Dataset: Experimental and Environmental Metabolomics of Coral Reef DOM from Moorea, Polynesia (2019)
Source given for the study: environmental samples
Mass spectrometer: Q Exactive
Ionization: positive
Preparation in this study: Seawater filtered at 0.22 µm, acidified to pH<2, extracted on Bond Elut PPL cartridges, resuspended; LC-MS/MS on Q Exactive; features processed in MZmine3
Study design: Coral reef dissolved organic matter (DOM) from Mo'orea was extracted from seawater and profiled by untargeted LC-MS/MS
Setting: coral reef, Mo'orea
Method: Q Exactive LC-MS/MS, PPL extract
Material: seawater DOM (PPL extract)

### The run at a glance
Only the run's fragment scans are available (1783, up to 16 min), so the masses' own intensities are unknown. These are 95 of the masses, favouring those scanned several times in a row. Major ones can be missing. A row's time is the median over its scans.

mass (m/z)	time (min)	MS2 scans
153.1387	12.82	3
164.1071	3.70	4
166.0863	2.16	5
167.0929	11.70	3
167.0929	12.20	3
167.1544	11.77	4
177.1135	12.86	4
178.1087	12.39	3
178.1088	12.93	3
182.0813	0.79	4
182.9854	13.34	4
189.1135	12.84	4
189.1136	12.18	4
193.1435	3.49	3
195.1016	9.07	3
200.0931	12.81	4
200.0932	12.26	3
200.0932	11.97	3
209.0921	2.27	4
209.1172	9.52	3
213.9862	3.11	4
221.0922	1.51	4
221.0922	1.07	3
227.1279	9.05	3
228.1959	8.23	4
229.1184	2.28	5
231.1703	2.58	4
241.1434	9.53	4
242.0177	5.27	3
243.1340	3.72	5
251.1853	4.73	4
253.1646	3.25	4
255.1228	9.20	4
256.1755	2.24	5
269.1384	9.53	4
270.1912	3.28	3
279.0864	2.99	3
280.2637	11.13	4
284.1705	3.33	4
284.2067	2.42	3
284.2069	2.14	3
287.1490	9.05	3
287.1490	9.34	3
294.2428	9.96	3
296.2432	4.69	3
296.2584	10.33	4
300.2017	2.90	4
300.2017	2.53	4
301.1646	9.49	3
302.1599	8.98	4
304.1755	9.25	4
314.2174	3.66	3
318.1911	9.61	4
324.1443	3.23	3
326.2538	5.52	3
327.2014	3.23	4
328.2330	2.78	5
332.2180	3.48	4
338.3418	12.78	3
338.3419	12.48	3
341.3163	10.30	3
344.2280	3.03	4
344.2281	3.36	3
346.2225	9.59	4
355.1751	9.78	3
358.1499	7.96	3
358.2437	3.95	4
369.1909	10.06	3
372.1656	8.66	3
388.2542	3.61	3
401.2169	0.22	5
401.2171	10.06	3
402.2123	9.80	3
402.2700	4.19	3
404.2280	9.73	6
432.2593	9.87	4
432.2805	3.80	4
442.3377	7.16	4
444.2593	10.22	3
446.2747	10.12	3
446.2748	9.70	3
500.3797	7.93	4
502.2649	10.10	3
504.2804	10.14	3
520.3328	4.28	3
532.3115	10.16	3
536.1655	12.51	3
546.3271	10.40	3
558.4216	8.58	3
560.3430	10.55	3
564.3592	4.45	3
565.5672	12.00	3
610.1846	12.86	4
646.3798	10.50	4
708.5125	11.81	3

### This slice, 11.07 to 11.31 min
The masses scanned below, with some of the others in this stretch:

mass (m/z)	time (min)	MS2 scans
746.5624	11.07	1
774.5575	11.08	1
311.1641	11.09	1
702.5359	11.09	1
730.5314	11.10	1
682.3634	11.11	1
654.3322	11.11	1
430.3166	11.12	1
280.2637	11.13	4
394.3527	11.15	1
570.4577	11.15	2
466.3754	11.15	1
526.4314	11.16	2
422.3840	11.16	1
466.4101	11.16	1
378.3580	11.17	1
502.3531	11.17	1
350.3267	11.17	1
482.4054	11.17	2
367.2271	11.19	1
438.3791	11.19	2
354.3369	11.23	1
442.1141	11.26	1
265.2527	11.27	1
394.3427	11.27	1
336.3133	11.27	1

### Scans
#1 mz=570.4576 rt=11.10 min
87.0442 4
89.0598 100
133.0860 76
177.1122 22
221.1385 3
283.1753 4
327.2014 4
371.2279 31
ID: Ion C29H64NO9+, likely [M+NH4]+ of C29H60O9; structure open. Class: Organooxygen compounds.
Assigned peaks: 87.0442 C4H7O2+; 89.0598 C4H9O2+; 133.0860 C6H13O3+; 177.1122 C8H17O4+; 283.1753 C12H27O7+; 371.2279 C16H35O9+
Candidates for C29H60O9 [M+NH4]+, with the chance of each: CCCCCCCCCCCC(C)OCCOCCOCCOCCOCCOCCOCCOCCO 0.26; CCCCCCCCCCCCCOCCOCCOCCOCCOCCOCCOCCOCCO 0.14; CCCCCCCCCCC(CC)OCCOCCOCCOCCOCCOCCOCCOCCO (in silico) 0.04; CCCCCCC(CCCCCC)OCCOCCOCCOCCOCCOCCOCCOCCO (in silico) 0.03; other 0.53

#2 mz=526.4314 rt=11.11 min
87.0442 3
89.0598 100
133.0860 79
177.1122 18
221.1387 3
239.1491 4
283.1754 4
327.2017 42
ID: Ion C27H60NO8+, likely [M+NH4]+ of C27H56O8; structure open. Class: Organooxygen compounds.
Assigned peaks: 239.1491 C10H23O6+; 283.1754 C12H27O7+; 327.2017 C14H31O8+
Candidates for C27H56O8 [M+NH4]+, with the chance of each: CCCCCCCCCCCCCOCCOCCOCCOCCOCCOCCOCCO 0.19; CCCCCCCCCCCC(C)OCCOCCOCCOCCOCCOCCOCCO (in silico) 0.10; other 0.71

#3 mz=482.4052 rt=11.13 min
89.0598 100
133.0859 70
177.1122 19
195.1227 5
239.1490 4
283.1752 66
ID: Ion C25H56NO7+, likely [M+NH4]+ of C25H52O7; structure open. Class: Organooxygen compounds.
Assigned peaks: 195.1227 C8H19O5+; 239.1490 C10H23O6+; 283.1752 C12H27O7+
Candidates for C25H52O7 [M+NH4]+, with the chance of each: CCCCCCCCCCCCCOCCOCCOCCOCCOCCOCCO 0.27; CCCCCCCCCCCC(C)OCCOCCOCCOCCOCCOCCO (in silico) 0.08; other 0.65

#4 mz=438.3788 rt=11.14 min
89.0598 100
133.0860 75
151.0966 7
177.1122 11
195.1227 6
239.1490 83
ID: Ion C23H52NO6+, likely [M+NH4]+ of C23H48O6; structure open. Class: Organooxygen compounds.
Assigned peaks: 151.0966 C6H15O4+; 195.1227 C8H19O5+; 239.1490 C10H23O6+
Candidates for C23H48O6 [M+NH4]+, with the chance of each: 2-[2-[2-[2-(2-tridecoxyethoxy)ethoxy]ethoxy]ethoxy]ethanol, CCCCCCCCCCCCCOCCOCCOCCOCCOCCO 0.20; CCCCCCCCCCCC(C)OCCOCCOCCOCCOCCO (in silico) 0.11; other 0.69

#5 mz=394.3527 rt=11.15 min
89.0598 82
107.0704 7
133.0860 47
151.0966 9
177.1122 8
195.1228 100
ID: Ion C21H48NO5+, likely [M+NH4]+ of C21H44O5; structure open.
Assigned peaks: 107.0704 C4H11O3+; 151.0966 C6H15O4+; 195.1228 C8H19O5+
Candidates for C21H44O5 [M+NH4]+, with the chance of each: 2-[2-[2-(2-tridecoxyethoxy)ethoxy]ethoxy]ethanol, CCCCCCCCCCCCCOCCOCCOCCOCCO 0.13; 2-[2-[2-(2-tridecan-7-yloxyethoxy)ethoxy]ethoxy]ethanol, CCCCCCC(CCCCCC)OCCOCCOCCOCCO 0.06; CCCCCCCCCCCC(C)OCCOCCOCCOCCO (in silico) 0.04; other 0.77

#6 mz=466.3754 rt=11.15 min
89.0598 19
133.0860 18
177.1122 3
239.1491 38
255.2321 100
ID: Tentatively CCCCCCCCCCCCCC(=O)OCCOCCOCCOCCOCCO or a related isomer (C24H48O7, [M+NH4]+).
Assigned peaks: 239.1491 C10H23O6+; 255.2321 C16H31O2+
Candidates for C24H48O7 [M+NH4]+, with the chance of each: CCCCCCCCCCCCCC(=O)OCCOCCOCCOCCOCCO 0.30; other 0.70

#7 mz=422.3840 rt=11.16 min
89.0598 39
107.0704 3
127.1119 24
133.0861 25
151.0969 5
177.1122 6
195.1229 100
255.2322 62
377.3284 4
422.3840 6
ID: Tentatively 2-[2-[2-(2-pentadecoxyethoxy)ethoxy]ethoxy]ethanol, CCCCCCCCCCCCCCCOCCOCCOCCOCCO or a related isomer (C23H48O5, [M+NH4]+).
Assigned peaks: 127.1119 C8H15O+; 151.0969 C6H15O4+; 195.1229 C8H19O5+; 422.3840 precursor

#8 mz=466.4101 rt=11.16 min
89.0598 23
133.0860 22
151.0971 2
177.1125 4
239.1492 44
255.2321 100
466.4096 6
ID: Ion C25H56NO6+, likely [M+NH4]+ of C25H52O6; structure open.
Assigned peaks: 239.1492 C10H23O6+; 255.2321 C16H31O2+; 466.4096 precursor
Candidates for C25H52O6 [M+NH4]+, with the chance of each: CCCCCCCCCCCCCCCOCCOCCOCCOCCOCCO 0.46; other 0.54

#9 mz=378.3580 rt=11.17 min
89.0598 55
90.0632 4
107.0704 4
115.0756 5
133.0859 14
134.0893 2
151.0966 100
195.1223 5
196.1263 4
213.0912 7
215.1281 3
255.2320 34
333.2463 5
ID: Tentatively 2-[2-(2-pentadecoxyethoxy)ethoxy]ethanol, CCCCCCCCCCCCCCCOCCOCCOCCO or a related isomer (C21H44O4, [M+NH4]+). Class: Organooxygen compounds.
Assigned peaks: 115.0756 C6H11O2+; 151.0966 C6H15O4+

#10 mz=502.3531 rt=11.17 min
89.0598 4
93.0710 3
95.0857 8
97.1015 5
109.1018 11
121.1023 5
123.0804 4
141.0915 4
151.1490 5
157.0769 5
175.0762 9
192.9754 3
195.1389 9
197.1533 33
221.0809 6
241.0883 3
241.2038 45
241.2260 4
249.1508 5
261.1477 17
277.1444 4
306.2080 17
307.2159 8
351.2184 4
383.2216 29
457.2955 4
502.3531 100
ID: Best ion formula, uncertain: C30H48NO5+.
Assigned peaks: 95.0857 C7H11+; 97.1015 C7H13+; 109.1018 C8H13+; 121.1023 C9H13+; 123.0804 C8H11O+; 141.0915 C8H13O2+; 151.1490 C11H19+; 175.0762 C11H11O2+; 195.1389 C12H19O2+; 197.1533 C12H21O2+; 221.0809 C12H13O4+; 249.1508 C18H19N+•; 277.1444 C16H21O4+; 457.2955 C28H41O5+ loss of C2H7N; 502.3531 precursor

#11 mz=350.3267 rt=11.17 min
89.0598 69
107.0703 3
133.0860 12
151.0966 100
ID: Tentatively 2-[2-(2-tridecoxyethoxy)ethoxy]ethanol, CCCCCCCCCCCCCOCCOCCOCCO or a related isomer (C19H40O4, [M+NH4]+).
Assigned peaks: 151.0966 C6H15O4+

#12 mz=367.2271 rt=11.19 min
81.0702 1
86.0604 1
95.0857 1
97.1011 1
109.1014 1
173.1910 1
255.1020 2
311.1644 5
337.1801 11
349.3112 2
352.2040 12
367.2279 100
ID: Ion formula C24H31O3+; adduct and structure open.
Assigned peaks: 81.0702 C6H9+; 95.0857 C7H11+; 97.1011 C7H13+; 109.1014 C8H13+; 255.1020 C16H15O3+; 311.1644 C20H23O3+ loss of C4H8; 337.1801 C22H25O3+ loss of C2H6; 352.2040 C23H28O3+•; 367.2279 precursor

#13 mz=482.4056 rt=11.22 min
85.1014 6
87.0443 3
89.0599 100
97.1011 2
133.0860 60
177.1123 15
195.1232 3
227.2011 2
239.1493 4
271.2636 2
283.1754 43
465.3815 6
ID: Ion C25H56NO7+, likely [M+NH4]+ of C25H52O7; structure open. Class: Organooxygen compounds.
Assigned peaks: 85.1014 C6H13+; 283.1754 C12H27O7+
Candidates for C25H52O7 [M+NH4]+, with the chance of each: CCCCCCCCCCCCCOCCOCCOCCOCCOCCOCCO 0.27; CCCCCCCCCCCC(C)OCCOCCOCCOCCOCCOCCO (in silico) 0.08; other 0.65

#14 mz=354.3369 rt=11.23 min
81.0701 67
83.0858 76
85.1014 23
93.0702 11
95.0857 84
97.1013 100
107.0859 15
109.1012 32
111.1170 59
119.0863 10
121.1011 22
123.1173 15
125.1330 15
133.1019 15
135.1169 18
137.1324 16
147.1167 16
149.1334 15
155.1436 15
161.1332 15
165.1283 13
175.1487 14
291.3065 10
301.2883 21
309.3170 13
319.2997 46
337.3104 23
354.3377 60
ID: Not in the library, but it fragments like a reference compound (NCCCCCCCCCCCCCCCC(=O)C1CCCCC1) offset by +15.9949 = +O. So [M+H]+ of C22H43NO2. Treat the relationship as a lead only.
Assigned peaks: 81.0701 C6H9+; 83.0858 C6H11+; 85.1014 C6H13+; 93.0702 C7H9+; 95.0857 C7H11+; 97.1013 C7H13+; 107.0859 C8H11+; 109.1012 C8H13+; 111.1170 C8H15+; 121.1011 C9H13+; 123.1173 C9H15+; 125.1330 C9H17+; 135.1169 C10H15+; 149.1334 C11H17+; 165.1283 C11H17O+; 319.2997 C22H39O+ loss of H2O + NH3; 337.3104 C22H41O2+ loss of NH3; 354.3377 precursor

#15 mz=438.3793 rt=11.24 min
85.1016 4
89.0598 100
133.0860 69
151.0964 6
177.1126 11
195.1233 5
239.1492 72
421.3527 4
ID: Ion C23H52NO6+, likely [M+NH4]+ of C23H48O6; structure open. Class: Organooxygen compounds.
Assigned peaks: 151.0964 C6H15O4+; 195.1233 C8H19O5+; 239.1492 C10H23O6+
Candidates for C23H48O6 [M+NH4]+, with the chance of each: 2-[2-[2-[2-(2-tridecoxyethoxy)ethoxy]ethoxy]ethoxy]ethanol, CCCCCCCCCCCCCOCCOCCOCCOCCOCCO 0.20; CCCCCCCCCCCC(C)OCCOCCOCCOCCOCCO (in silico) 0.11; other 0.69

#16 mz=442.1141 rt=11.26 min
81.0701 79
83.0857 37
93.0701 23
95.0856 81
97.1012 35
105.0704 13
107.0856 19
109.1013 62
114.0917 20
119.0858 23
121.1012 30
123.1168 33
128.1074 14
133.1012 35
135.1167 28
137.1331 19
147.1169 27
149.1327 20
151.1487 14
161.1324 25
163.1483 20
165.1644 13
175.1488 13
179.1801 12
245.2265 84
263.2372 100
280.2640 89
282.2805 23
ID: Fragments with one fitting formula: 163.1483 C12H19+, 161.1324 C12H17+, 151.1487 C11H19+, 149.1327 C11H17+, 147.1169 C11H15+, 135.1167 C10H15+, 133.1012 C10H13+, 128.1074 C7H14NO+, 123.1168 C9H15+, 121.1012 C9H13+, 119.0858 C9H11+, 114.0917 C6H12NO+, 109.1013 C8H13+, 107.0856 C8H11+, 105.0704 C8H9+, 97.1012 C7H13+, 95.0856 C7H11+, 93.0701 C7H9+, 83.0857 C6H11+, 81.0701 C6H9+.

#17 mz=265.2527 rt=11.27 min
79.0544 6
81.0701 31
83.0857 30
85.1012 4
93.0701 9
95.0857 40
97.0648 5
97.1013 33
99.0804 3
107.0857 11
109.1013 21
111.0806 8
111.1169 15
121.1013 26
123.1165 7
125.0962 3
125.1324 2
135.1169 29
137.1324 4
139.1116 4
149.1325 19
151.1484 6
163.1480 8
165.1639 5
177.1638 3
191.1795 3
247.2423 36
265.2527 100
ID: Ion formula C18H33O+; adduct and structure open. Class: Fatty Acyls.
Assigned peaks: 79.0544 C6H7+; 81.0701 C6H9+; 83.0857 C6H11+; 85.1012 C6H13+; 93.0701 C7H9+; 95.0857 C7H11+; 97.0648 C6H9O+; 97.1013 C7H13+; 99.0804 C6H11O+; 107.0857 C8H11+; 109.1013 C8H13+; 111.0806 C7H11O+; 111.1169 C8H15+; 121.1013 C9H13+; 123.1165 C9H15+; 125.0962 C8H13O+; 125.1324 C9H17+; 135.1169 C10H15+; 137.1324 C10H17+; 139.1116 C9H15O+; 149.1325 C11H17+; 151.1484 C11H19+; 163.1480 C12H19+; 165.1639 C12H21+; 177.1638 C13H21+ loss of C5H12O; 191.1795 C14H23+ loss of C4H10O; 247.2423 C18H31+ loss of H2O; 265.2527 precursor

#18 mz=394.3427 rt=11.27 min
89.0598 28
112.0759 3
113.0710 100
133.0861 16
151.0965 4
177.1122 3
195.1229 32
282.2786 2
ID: Fragments with one fitting formula: 133.0861 C6H13O3+, 113.0710 C5H9N2O+, 89.0598 C4H9O2+. Often a marker: 133.0861 (polyethylene glycol unit), 89.0598 (polyethylene glycol unit); isomers are possible.

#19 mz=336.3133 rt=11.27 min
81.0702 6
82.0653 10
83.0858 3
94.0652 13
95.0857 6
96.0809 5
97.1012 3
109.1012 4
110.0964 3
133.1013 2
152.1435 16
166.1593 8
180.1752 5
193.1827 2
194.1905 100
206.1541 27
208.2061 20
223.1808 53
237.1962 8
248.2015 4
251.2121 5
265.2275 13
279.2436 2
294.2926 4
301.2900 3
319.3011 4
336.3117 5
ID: Fragments with one fitting formula: 96.0809 C6H10N+, 95.0857 C7H11+, 94.0652 C6H8N+, 82.0653 C5H8N+, 81.0702 C6H9+.

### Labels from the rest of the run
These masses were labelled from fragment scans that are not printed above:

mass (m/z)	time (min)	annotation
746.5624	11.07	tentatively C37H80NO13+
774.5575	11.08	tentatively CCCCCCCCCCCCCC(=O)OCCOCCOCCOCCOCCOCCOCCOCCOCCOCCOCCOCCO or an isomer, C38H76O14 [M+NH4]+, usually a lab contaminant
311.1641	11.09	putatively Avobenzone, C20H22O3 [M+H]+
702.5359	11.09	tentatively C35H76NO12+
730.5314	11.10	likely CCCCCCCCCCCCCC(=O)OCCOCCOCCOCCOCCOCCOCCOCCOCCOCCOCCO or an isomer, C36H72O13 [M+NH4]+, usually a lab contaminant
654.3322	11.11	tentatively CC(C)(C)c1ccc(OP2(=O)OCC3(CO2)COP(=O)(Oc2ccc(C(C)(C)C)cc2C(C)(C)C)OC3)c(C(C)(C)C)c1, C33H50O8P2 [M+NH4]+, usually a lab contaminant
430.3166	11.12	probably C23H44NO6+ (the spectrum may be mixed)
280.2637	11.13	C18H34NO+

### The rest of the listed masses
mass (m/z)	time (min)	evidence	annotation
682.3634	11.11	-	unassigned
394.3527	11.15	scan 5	probably C21H44O5 [M+NH4]+, in a PEG-type series, so probably a contaminant
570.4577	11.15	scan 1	probably C29H60O9 [M+NH4]+, in a PEG-type series, so probably a contaminant
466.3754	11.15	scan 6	tentatively CCCCCCCCCCCCCC(=O)OCCOCCOCCOCCOCCO or an isomer, C24H48O7 [M+NH4]+, usually a lab contaminant
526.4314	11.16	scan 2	probably C27H56O8 [M+NH4]+, in a PEG-type series, so probably a contaminant
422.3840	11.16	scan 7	tentatively 2-[2-[2-(2-pentadecoxyethoxy)ethoxy]ethoxy]ethanol or an isomer, C23H48O5 [M+NH4]+, usually a lab contaminant
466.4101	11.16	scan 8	probably C25H52O6 [M+NH4]+
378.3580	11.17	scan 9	tentatively 2-[2-(2-pentadecoxyethoxy)ethoxy]ethanol or an isomer, C21H44O4 [M+NH4]+, usually a lab contaminant
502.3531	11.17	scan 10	tentatively C30H48NO5+
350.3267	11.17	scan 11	tentatively 2-[2-(2-tridecoxyethoxy)ethoxy]ethanol or an isomer, C19H40O4 [M+NH4]+, usually a lab contaminant
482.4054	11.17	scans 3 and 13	probably C25H52O7 [M+NH4]+, in a PEG-type series, so probably a contaminant
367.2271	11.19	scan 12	C24H31O3+
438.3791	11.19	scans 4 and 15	probably C23H48O6 [M+NH4]+, in a PEG-type series, so probably a contaminant
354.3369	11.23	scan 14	probably C22H43NO2 [M+H]+
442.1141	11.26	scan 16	unassigned
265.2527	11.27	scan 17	C18H33O+
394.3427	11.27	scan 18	unassigned
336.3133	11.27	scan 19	unassigned